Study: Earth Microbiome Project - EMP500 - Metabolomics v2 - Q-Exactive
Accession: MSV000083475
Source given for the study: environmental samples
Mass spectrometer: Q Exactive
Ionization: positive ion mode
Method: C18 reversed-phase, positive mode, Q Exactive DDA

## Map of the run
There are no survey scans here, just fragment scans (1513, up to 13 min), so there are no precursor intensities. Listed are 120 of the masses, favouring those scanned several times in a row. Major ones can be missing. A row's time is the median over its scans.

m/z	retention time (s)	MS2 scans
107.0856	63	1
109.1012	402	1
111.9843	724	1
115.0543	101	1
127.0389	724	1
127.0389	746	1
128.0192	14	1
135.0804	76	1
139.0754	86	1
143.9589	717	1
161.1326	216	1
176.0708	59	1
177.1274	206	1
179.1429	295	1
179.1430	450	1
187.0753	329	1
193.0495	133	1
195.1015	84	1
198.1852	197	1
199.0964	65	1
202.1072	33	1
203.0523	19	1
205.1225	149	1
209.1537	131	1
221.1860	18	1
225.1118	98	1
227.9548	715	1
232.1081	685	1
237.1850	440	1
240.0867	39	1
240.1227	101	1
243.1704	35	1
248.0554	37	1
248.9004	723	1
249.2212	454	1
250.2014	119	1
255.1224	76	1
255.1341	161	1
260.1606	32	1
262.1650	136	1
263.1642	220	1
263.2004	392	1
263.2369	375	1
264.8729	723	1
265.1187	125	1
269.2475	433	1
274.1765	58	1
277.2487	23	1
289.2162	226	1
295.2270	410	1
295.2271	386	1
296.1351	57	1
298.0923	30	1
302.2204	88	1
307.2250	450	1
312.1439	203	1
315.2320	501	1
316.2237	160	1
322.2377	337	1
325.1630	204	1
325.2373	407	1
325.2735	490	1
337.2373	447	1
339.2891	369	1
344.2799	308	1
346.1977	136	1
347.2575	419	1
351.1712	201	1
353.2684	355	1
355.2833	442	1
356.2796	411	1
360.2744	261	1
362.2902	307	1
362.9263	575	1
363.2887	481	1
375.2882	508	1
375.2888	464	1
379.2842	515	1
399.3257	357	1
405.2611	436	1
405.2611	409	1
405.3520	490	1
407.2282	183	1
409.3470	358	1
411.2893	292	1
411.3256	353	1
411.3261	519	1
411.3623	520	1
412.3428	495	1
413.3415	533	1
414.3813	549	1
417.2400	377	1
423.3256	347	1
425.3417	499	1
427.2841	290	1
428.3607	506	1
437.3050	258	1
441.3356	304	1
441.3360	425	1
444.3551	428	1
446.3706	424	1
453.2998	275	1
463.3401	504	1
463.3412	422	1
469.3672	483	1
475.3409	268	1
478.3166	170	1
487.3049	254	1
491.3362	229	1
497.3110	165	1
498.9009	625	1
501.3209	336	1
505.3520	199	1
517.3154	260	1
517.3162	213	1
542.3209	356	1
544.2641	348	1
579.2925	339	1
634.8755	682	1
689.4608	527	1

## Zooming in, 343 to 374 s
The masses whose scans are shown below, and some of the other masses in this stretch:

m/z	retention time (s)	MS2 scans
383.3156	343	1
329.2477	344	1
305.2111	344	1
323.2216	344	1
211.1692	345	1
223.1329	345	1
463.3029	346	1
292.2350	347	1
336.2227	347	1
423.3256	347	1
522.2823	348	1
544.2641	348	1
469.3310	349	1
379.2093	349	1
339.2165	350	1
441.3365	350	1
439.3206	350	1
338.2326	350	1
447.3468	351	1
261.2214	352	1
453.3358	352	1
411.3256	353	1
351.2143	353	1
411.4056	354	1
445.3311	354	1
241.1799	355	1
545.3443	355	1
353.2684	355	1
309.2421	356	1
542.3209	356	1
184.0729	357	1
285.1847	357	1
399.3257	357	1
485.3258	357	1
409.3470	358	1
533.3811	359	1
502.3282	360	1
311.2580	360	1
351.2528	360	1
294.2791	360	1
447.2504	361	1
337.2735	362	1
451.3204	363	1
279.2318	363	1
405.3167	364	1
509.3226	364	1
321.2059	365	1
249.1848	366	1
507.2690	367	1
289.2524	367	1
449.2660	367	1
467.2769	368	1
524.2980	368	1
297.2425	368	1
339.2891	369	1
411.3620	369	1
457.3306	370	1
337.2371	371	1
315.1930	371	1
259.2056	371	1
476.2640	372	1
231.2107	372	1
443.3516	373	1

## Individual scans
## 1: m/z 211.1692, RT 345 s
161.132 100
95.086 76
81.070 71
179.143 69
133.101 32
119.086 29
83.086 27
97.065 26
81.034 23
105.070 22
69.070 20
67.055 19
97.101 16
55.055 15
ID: Precursor loses CH4O to 179.143. Peaks explained: 95.086 C7H11+, 81.070 C6H9+. A weak lead: FA 12:2 methyl ester, C13H22O2, [M+H]+.

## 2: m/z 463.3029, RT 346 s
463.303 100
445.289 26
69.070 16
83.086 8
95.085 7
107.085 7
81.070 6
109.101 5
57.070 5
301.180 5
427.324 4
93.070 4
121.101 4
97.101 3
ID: Fragments with one fitting formula: 107.085 C8H11+, 95.085 C7H11+, 83.086 C6H11+, 81.070 C6H9+, 69.070 C5H9+.

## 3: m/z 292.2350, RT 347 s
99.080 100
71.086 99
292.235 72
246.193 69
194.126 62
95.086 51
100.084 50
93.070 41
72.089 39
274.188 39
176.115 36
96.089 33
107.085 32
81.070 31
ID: Precursor loses C2H6O to 246.193. Composition C19H31O2+; not identified further. The selected precursor is its M+1 isotope peak.

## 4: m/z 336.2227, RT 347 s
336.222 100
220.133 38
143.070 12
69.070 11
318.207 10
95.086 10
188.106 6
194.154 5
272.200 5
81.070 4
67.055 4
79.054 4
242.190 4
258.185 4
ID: Fragments with one fitting formula: 95.086 C7H11+, 81.070 C6H9+, 79.054 C6H7+, 69.070 C5H9+, 67.055 C5H7+.

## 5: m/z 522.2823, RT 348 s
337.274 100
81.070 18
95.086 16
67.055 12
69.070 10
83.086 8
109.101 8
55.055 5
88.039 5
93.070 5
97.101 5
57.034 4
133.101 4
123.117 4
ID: Assigned ions: 337.274 C21H37O3+, 95.086 C7H11+, 81.070 C6H9+, 67.055 C5H7+. Composition C24H45NO9P+; not identified further. Likely class: Glycerophospholipids.

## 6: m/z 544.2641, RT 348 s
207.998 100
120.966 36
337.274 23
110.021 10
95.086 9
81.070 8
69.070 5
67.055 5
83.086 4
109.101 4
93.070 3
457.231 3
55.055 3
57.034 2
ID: Likely the lipid LPS 18:2 (C24H44NO9P, [M+Na]+).

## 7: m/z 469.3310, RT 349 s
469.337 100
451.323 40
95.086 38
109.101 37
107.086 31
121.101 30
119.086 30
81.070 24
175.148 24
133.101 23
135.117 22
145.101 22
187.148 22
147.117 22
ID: Fragments with one fitting formula: 119.086 C9H11+, 109.101 C8H13+, 107.086 C8H11+, 95.086 C7H11+, 81.070 C6H9+.

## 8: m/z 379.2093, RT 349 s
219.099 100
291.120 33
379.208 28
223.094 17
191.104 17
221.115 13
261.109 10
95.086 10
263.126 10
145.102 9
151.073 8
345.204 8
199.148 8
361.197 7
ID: Best ion formula, uncertain: C19H32NaO6+. This scan alone may not settle the call.

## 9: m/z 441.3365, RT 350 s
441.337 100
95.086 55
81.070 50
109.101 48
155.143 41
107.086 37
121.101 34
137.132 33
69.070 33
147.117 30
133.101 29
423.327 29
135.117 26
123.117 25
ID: Level 3: related to the [M+H-H2O]+ ion of 24-oxocholesterol (LMST01010133), CC(C)C(=O)CCC(C)C1CCC2C3CC=C4CC(O)CCC4(C)C3CCC12C, with +C2H2O2 (+58.0055 Da). 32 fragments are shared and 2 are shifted. Ion formula C29H45O3+. The formula is firmer than the structure.

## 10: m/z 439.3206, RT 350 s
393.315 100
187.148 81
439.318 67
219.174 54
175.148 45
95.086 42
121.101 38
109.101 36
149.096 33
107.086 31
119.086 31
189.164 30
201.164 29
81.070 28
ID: Assigned product ions: 393.315 C28H41O+, 187.148 C14H19+. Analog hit: 3-Hydroxy-11-ursen-28,13-olide | CC1CCC23CCC4(C)C5(C)CCC6C(C)(C)C(O)CCC6(C)C5C=CC4(OC2=O)C3C1C | [M+H]+ | delta -16.0313 | -CH4. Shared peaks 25, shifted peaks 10. Formula C29H42O3, [M+H]+. Treat the relationship as a lead only.

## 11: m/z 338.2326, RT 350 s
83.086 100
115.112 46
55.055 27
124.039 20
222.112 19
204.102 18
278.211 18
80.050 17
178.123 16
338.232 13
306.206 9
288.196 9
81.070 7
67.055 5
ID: Ion C19H32NO4+, likely [M+H]+ of C19H31NO4; structure open.

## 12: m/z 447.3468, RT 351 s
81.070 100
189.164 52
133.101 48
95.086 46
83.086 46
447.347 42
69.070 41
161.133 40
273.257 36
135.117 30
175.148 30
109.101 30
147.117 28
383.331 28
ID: Fragments: 189.164 C14H21+, 95.086 C7H11+, 83.086 C6H11+, 81.070 C6H9+. Composition C28H47O4+; not identified further.

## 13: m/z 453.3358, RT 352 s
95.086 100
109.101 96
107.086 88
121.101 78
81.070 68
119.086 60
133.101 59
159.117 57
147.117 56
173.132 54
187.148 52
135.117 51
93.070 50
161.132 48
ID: Assigned product ions: 173.132 C13H17+, 119.086 C9H11+, 109.101 C8H13+, 107.086 C8H11+, 95.086 C7H11+, 81.070 C6H9+. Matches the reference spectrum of enoxolone. Formula C30H46O4, ion [M+H-H2O]+, structure OC1CCC2(C)C(CCC3(C)C2C(=O)C=C2C4CC(C)(C(=O)O)CCC4(C)CCC23C)C1(C)C.

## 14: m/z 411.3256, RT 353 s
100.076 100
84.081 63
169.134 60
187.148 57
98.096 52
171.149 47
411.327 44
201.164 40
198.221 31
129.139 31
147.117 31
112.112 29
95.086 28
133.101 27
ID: Fragments with one fitting formula: 171.149 C9H19N2O+, 169.134 C9H17N2O+, 100.076 C5H10NO+, 98.096 C6H12N+, 84.081 C5H10N+.

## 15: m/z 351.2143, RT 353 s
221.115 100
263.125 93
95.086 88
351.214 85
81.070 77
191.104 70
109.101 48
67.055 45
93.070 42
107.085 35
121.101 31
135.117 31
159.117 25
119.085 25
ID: Composition C18H32NaO5+; not identified further. This ion alone may not settle the call.

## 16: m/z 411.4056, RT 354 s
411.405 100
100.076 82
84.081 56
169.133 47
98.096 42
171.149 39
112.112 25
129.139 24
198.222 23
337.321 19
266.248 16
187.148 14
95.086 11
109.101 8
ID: Assigned product ions: 100.076 C5H10NO+, 84.081 C5H10N+. Ion C24H51N4O+, likely [M+H]+ of C24H50N4O; structure open.
Chance of each structure for C24H50N4O [M+H]+: 8-undecyl-1,5,9,13-tetrazacycloheptadecan-6-one, CCCCCCCCCCCC1CC(=O)NCCCNCCCCNCCCN1, p=18% | something else, p=82%

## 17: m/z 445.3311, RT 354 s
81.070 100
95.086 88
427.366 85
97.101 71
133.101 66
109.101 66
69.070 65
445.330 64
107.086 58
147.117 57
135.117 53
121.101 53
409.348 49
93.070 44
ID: Peaks explained: 109.101 C8H13+, 97.101 C7H13+, 95.086 C7H11+, 81.070 C6H9+. Ion C28H45O4+, likely [M+H]+ of C28H44O4; structure open.

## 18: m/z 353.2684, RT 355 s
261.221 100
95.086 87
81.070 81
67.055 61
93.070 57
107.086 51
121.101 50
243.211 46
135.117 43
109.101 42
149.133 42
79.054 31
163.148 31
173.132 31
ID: Assigned ions: 261.221 C18H29O+, 107.086 C8H11+, 95.086 C7H11+, 93.070 C7H9+, 81.070 C6H9+, 67.055 C5H7+. A weak lead: MG 18:3, C21H36O4, [M+H]+.

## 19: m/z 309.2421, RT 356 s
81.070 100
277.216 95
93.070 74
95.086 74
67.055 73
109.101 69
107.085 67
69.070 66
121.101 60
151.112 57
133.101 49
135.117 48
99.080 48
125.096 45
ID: Precursor loses CH4O to 277.216. Assigned product ions: 277.216 C18H29O2+, 109.101 C8H13+, 95.086 C7H11+, 93.070 C7H9+, 81.070 C6H9+, 67.055 C5H7+. Likely the lipid FA 18:3;O methyl ester (C19H32O3, [M+H]+).

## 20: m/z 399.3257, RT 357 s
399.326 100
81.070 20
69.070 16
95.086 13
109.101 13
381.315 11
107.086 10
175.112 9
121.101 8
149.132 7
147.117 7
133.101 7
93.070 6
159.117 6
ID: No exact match. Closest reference: Ergosterol peroxide, CC(C)C(C)C=CC(C)C1CCC2C1(C)CCC1C23C=CC2(CC(O)CCC12C)OO3 ([M+H]+ 429.3363), shifted by -30.0106 (-CH2O). 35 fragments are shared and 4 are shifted. Ion C27H43O2+, neutral C27H42O2. The link is tentative.

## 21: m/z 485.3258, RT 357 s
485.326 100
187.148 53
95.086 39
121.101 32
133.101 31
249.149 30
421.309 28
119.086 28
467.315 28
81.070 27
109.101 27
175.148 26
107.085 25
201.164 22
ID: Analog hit: enoxolone | CC1(C(=O)O)CCC2(C)CCC3(C)C(=CC(=O)C4C5(C)CCC(O)C(C)(C)C5CCC43C)C2C1 | [M+H-H2O]+ | delta +31.9898 | +O2. 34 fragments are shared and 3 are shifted. That gives C30H45O5+. Likely change: two more oxygens. Treat the relationship as a lead only.

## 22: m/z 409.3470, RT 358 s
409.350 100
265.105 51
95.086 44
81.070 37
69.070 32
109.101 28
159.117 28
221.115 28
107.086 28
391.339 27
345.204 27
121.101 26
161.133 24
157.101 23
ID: Fragments with one fitting formula: 109.101 C8H13+, 107.086 C8H11+, 95.086 C7H11+, 81.070 C6H9+, 69.070 C5H9+.

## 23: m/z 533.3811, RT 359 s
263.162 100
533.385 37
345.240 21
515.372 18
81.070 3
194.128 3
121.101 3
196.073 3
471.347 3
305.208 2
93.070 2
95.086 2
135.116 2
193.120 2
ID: Ion C30H54NaO6+, likely [M+Na]+ of C30H54O6; structure open.
Chance of each structure for C30H54O6 [M+Na]+: CC(C)=CCCC(C)(O)C1CCC(C)(C(O)CCC(O)C2(C)CCC(C(C)(O)CCC=C(C)C)O2)O1, p=6% | CC(C)=CCCC(C)(O)C(O)CCC(C)(O)C1CCC(C2(C)CCC(C(C)(O)CCC=C(C)C)O2)O1, p=6% | Concentricol, CC(=CCCC(C)(O)C(O)CCC(C)=CCCC=C(C)CCC(O)C(C)(O)CCC=C(C)CO)CO, p=5% | something else, p=83%

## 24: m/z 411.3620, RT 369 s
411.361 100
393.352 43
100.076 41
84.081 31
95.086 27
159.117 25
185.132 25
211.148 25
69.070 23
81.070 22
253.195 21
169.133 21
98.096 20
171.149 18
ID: Precursor loses H2O to 393.352. Fragments with one fitting formula: 100.076 C5H10NO+, 95.086 C7H11+, 84.081 C5H10N+, 81.070 C6H9+, 69.070 C5H9+.

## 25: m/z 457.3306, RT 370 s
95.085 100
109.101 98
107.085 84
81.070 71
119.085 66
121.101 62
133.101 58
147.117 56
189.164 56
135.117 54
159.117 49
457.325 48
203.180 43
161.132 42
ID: Composition C29H45O4+; not identified further. This scan alone may not settle the call.

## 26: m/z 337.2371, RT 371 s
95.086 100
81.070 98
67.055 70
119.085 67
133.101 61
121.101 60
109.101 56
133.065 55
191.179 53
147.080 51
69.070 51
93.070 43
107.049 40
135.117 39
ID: Precursor loses C6H10O4 to 191.179. Composition C20H33O4+; not identified further. This scan alone may not settle the call.

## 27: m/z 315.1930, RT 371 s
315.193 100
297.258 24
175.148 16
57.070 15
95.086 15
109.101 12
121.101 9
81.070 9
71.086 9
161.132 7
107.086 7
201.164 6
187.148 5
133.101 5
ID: Best ion formula, uncertain: C18H28NaO3+. This ion alone may not settle the call.

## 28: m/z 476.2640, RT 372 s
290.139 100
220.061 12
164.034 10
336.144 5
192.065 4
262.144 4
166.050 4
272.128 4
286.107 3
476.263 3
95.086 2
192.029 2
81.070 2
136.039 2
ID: Assigned ions: 336.144 C17H22NO6+, 290.139 C16H20NO4+, 220.061 C11H10NO4+, 164.034 C8H6NO3+. Best ion formula, uncertain: C26H38NO7+.

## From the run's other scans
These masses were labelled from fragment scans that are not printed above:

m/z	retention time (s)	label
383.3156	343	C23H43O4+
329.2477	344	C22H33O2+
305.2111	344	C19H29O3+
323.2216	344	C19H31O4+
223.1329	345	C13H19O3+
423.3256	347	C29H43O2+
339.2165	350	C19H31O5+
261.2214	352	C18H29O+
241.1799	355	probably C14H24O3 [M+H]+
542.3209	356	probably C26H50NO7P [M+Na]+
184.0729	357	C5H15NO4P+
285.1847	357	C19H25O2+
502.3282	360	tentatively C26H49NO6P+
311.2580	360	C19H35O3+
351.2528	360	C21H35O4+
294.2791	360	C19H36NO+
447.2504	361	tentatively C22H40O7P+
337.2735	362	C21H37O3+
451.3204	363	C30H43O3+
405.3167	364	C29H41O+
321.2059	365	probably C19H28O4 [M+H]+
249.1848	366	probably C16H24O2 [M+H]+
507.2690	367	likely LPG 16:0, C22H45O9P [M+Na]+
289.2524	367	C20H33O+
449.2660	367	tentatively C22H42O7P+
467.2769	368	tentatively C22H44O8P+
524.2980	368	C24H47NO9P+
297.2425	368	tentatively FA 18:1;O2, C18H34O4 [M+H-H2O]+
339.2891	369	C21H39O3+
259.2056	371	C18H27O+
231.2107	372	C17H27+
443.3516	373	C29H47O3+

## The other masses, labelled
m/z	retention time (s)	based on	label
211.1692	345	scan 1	tentatively FA 12:2 methyl ester, C13H22O2 [M+H]+
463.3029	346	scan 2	unassigned
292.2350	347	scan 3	perhaps an isotope peak of C19H31O2+
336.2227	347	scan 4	unassigned
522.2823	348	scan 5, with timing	probably [M+H]+ of the molecule that gives 544.2641 (likely LPS 18:2)
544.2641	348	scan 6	likely LPS 18:2, C24H44NO9P [M+Na]+
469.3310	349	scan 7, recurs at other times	unassigned (perhaps background, or a peak's tail)
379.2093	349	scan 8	tentatively C19H32NaO6+
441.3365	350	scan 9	C29H45O3+
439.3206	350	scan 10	probably C29H42O3 [M+H]+
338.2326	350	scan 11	probably C19H31NO4 [M+H]+
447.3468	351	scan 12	C28H47O4+
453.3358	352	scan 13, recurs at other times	putatively enoxolone, C30H46O4 [M+H-H2O]+ (perhaps background, or a peak's tail)
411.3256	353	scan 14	unassigned
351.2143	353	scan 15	probably C18H32NaO5+
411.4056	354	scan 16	probably C24H50N4O [M+H]+
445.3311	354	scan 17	probably C28H44O4 [M+H]+
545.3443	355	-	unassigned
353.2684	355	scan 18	tentatively MG 18:3, C21H36O4 [M+H]+
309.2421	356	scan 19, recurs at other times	likely FA 18:3;O methyl ester, C19H32O3 [M+H]+ (perhaps background, or a peak's tail)
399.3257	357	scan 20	probably C27H42O2 [M+H]+
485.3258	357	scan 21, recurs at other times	C30H45O5+ (perhaps background, or a peak's tail)
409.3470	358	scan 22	unassigned
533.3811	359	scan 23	probably C30H54O6 [M+Na]+
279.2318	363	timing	probably [M+H-2H2O]+ of the molecule that gives 297.2425 (tentatively FA 18:1;O2)
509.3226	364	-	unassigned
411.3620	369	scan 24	unassigned
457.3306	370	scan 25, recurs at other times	probably C29H45O4+ (perhaps background, or a peak's tail)
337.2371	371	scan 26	probably C20H33O4+
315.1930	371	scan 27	tentatively C18H28NaO3+
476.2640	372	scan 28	tentatively C26H38NO7+

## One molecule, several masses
- At 348 s, 2 masses probably come from one molecule, likely LPS 18:2 (C24H44NO9P): 544.2641 [M+Na]+ and 522.2823 [M+H]+.
- At 368 s, 2 masses probably come from one molecule, tentatively FA 18:1;O2 (C18H34O4): 297.2425 [M+H-H2O]+ and 279.2318 [M+H-2H2O]+.